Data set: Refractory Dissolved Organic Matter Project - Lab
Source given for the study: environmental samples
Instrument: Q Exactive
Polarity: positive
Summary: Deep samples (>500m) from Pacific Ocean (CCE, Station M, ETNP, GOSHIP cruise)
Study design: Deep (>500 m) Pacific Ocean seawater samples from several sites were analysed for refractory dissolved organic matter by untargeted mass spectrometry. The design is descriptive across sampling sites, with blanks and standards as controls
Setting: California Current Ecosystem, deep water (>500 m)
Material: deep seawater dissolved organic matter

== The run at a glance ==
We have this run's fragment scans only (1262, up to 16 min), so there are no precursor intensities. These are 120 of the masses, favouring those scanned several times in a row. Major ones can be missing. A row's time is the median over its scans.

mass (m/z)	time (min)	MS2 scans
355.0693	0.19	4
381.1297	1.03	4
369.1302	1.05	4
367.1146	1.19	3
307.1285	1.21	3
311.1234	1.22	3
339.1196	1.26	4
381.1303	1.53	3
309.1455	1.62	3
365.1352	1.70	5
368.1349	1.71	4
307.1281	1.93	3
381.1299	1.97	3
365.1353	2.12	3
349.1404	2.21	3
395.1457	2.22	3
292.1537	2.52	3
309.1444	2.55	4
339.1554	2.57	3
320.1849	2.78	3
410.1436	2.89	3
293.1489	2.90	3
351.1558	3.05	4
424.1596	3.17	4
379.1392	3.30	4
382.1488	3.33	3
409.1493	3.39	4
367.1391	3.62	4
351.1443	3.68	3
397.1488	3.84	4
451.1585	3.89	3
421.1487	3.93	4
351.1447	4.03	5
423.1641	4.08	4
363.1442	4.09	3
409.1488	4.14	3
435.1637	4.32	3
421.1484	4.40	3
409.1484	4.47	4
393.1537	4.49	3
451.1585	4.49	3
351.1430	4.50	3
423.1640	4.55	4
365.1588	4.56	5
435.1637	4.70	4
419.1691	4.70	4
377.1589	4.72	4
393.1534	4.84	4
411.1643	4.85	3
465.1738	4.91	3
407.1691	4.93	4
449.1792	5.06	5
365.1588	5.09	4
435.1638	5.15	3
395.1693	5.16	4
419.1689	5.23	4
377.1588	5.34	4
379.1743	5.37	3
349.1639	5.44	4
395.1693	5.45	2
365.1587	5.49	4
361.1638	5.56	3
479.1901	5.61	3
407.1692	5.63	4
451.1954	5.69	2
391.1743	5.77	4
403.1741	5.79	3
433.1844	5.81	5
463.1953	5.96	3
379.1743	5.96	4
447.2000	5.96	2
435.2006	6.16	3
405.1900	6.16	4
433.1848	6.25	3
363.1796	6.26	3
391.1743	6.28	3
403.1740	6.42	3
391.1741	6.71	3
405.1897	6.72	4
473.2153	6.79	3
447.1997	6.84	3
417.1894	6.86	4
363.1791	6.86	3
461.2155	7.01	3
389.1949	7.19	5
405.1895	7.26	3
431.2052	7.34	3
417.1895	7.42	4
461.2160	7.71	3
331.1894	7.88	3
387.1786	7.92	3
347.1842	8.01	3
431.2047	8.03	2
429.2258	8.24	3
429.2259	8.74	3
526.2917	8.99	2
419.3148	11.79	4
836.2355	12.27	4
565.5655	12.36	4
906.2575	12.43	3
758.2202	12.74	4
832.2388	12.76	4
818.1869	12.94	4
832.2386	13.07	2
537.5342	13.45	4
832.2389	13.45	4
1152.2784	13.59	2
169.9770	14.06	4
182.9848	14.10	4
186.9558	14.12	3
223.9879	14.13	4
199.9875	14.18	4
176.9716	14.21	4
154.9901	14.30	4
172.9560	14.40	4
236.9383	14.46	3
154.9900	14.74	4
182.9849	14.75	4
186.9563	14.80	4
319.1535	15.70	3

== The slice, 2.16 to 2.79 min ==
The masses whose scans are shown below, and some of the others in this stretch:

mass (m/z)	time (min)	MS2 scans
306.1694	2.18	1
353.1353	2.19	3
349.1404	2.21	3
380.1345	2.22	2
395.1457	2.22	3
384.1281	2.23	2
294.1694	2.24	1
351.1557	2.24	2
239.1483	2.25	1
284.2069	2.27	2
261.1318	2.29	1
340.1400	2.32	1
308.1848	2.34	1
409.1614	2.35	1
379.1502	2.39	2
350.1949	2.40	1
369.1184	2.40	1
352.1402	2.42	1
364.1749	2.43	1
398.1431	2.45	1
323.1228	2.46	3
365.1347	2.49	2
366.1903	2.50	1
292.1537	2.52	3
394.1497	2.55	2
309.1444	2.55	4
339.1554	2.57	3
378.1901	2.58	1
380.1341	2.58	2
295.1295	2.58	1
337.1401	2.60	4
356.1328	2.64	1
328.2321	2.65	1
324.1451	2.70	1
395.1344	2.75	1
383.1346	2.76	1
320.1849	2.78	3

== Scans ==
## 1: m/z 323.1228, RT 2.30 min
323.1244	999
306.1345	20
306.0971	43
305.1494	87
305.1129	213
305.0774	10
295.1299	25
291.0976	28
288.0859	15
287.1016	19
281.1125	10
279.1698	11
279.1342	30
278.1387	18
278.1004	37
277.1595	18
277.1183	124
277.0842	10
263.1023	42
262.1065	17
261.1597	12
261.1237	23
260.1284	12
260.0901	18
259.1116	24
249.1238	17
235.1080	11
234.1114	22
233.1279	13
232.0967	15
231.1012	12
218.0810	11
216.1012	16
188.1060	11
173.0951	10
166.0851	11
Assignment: Losses from the precursor: CH3NO to 278.1004, C2H4O2 to 263.1023. No formula scored well. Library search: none.

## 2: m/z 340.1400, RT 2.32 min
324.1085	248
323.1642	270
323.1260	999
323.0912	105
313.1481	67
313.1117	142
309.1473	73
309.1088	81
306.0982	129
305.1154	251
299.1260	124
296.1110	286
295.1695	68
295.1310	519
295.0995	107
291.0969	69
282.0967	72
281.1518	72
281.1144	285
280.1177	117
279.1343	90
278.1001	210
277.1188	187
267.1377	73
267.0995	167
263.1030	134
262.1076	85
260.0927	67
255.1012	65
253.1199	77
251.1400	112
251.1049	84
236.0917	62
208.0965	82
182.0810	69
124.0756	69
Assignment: Losses from the precursor: C2H4O2 to 280.1177. Small ions: 124.0756 C7H10NO+. No formula scored well. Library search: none.

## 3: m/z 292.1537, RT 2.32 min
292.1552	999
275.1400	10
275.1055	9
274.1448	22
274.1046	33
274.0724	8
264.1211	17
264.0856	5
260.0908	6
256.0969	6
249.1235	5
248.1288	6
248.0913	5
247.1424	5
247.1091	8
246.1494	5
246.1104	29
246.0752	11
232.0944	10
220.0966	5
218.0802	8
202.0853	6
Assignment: Losses from the precursor: C2H4 to 264.1211, C2H6O to 246.1104. No formula scored well. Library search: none.

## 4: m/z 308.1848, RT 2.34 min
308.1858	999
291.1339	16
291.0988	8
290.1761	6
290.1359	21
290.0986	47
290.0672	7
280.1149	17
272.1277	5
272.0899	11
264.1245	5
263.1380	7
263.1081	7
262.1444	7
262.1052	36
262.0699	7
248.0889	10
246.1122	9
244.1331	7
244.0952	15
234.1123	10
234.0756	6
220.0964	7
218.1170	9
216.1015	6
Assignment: Likely metal adduct ion. A better scan would help confirm this.

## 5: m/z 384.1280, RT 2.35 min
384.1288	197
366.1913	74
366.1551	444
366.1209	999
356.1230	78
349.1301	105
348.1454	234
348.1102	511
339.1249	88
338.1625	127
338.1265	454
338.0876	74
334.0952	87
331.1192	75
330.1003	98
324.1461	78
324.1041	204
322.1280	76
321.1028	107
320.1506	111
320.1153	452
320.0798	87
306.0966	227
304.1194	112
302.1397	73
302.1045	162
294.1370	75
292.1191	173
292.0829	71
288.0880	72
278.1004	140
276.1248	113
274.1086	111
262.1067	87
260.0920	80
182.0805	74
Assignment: Ion formula probably C17H22NO9+. This ion alone may not settle the call.

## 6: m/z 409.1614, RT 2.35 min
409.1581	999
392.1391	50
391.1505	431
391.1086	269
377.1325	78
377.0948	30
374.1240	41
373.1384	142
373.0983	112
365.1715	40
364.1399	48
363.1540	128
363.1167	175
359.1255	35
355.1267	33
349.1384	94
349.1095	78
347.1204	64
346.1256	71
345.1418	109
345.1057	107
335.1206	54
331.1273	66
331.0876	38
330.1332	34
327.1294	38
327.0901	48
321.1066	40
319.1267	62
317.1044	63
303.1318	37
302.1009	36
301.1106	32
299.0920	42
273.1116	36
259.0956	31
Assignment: Losses from the precursor: H2O to 391.1505, 2 H2O to 373.1384, CH3NO to 364.1399. No formula scored well. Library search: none.

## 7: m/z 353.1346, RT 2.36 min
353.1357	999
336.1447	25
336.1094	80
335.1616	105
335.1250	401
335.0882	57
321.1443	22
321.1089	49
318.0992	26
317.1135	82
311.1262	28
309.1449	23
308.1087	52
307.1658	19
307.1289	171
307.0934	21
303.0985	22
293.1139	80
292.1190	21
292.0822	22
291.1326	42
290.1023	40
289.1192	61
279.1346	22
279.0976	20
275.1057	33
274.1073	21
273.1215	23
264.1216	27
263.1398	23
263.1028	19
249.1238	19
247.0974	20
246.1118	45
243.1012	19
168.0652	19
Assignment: Losses from the precursor: 2 H2O to 317.1135, CH2O2 to 307.1289, C2H4O2 to 293.1139, CH2O2 + H2O to 289.1192. No formula scored well. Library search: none.

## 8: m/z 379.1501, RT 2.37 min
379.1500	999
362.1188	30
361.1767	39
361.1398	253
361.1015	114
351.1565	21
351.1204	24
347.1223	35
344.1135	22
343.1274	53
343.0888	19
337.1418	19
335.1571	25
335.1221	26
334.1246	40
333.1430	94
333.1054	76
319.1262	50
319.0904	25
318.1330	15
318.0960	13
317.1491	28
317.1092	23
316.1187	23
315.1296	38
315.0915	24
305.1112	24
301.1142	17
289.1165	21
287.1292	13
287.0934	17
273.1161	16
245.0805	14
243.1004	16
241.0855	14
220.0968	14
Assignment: Ion formula probably C21H24NaO5+. A better scan would help confirm this.

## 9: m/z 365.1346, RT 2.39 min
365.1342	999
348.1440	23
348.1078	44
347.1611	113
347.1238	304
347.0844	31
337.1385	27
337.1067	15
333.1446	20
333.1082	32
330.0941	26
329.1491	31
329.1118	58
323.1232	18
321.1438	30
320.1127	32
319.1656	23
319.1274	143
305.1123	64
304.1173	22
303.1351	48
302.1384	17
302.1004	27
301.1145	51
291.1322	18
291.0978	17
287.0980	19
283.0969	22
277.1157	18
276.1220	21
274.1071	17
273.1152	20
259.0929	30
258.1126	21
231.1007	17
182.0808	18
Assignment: Ion formula probably C20H22NaO5+. A better scan would help confirm this.

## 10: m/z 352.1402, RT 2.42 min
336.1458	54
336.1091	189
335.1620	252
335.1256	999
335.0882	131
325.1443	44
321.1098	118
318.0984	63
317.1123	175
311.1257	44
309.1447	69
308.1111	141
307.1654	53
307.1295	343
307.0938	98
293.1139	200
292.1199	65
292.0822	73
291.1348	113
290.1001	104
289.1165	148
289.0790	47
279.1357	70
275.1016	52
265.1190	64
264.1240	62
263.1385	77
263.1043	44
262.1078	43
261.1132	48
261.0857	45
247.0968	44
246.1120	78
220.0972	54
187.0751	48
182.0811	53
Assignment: Likely metal adduct ion.

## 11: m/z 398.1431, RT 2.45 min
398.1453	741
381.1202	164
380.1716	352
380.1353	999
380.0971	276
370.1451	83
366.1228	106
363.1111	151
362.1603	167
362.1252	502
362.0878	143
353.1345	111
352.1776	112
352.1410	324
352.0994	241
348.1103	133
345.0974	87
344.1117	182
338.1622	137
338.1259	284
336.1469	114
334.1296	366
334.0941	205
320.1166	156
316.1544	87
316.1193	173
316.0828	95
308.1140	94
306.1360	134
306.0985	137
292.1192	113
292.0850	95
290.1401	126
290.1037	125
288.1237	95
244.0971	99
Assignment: Likely metal adduct ion.

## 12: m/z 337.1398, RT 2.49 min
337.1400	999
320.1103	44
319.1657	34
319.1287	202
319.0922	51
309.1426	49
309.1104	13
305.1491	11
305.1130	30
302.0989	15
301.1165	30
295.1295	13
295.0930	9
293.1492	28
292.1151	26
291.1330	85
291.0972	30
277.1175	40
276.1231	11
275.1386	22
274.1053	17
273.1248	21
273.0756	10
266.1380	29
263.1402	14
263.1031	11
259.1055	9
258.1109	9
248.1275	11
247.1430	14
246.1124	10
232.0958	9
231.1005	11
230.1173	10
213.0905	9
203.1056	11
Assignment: Losses from the precursor: H2O to 319.1287, CH2O2 to 291.1330, C2H6O to 291.0972, C2H4O2 to 277.1175. No formula scored well. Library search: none.

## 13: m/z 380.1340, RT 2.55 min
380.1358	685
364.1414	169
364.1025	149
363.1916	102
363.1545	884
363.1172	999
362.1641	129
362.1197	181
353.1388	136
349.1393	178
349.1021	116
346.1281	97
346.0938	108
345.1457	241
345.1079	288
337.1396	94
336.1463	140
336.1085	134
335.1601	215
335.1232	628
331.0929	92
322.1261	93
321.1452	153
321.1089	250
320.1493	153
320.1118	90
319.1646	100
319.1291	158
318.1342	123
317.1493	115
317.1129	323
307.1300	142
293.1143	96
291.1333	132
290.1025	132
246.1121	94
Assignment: Likely metal adduct ion.

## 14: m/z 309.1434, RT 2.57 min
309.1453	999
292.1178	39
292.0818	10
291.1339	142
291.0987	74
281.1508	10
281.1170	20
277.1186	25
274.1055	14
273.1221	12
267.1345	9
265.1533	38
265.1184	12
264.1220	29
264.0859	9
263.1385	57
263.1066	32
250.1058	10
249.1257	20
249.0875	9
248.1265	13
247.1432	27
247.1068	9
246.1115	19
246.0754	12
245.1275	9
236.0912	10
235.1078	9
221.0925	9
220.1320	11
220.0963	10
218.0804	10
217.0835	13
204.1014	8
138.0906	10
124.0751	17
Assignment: Losses from the precursor: CO2 to 265.1533, CH3NO to 264.1220, CH2O2 to 263.1385. Small ions: 138.0906 C8H12NO+, 124.0751 C7H10NO+. No formula scored well. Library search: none.

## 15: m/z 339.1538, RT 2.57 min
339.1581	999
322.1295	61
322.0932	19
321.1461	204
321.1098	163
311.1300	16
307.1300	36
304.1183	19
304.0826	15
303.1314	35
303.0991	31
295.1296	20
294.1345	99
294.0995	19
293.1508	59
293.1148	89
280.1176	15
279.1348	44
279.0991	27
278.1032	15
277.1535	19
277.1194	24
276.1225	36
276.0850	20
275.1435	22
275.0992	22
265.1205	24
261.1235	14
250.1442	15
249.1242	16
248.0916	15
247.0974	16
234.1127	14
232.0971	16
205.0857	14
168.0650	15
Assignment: Losses from the precursor: 2 H2O to 303.1314. Small ions: 168.0650 C8H10NO3+. No formula scored well. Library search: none.

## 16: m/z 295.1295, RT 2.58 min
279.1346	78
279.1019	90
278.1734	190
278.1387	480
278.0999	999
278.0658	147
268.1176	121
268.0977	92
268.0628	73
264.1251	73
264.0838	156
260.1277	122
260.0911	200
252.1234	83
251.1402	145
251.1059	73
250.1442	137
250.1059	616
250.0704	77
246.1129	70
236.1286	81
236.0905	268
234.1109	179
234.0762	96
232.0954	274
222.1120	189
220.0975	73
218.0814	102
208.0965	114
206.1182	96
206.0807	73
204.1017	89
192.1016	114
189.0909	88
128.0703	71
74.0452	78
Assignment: Losses from the precursor: HCN to 268.1176, H2O + NH3 to 260.0911, CO2 to 251.1402. Small ions: 128.0703 C6H10NO2+. No formula scored well. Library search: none.

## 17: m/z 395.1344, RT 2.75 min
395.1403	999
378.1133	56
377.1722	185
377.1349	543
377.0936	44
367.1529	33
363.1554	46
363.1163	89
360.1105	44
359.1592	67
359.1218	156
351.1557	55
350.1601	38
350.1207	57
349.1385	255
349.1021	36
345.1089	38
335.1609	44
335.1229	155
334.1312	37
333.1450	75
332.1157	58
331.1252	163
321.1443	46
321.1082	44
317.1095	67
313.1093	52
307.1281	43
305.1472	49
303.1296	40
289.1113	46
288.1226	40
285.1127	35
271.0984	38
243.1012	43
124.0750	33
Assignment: Small ions: 124.0750 C7H10NO+. No formula scored well. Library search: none.

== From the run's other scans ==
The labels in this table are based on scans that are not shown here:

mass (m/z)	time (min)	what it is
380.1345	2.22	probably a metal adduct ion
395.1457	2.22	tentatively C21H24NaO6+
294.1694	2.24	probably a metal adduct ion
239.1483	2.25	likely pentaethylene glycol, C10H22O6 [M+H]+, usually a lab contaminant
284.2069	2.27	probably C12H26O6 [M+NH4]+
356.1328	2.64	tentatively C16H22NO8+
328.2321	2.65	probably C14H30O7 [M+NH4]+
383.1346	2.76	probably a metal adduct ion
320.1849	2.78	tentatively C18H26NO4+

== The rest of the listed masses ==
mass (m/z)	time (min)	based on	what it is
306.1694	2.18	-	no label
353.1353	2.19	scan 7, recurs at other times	no label (perhaps background, or a peak's tail)
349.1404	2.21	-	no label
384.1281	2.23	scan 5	tentatively C17H22NO9+
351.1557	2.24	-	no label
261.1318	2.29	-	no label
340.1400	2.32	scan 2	no label
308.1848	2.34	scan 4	probably a metal adduct ion
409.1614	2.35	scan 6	no label
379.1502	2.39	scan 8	tentatively C21H24NaO5+
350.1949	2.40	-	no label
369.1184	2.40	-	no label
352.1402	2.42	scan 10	probably a metal adduct ion
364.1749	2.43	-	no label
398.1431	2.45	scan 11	probably a metal adduct ion
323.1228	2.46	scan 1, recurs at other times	no label (perhaps background, or a peak's tail)
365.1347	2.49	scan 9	tentatively C20H22NaO5+
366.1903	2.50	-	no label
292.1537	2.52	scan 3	no label
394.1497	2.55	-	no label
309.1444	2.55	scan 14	no label
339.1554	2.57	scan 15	no label
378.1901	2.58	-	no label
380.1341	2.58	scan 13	probably a metal adduct ion
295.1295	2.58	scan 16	no label
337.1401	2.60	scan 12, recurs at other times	no label (perhaps background, or a peak's tail)
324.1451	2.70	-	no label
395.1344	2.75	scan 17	no label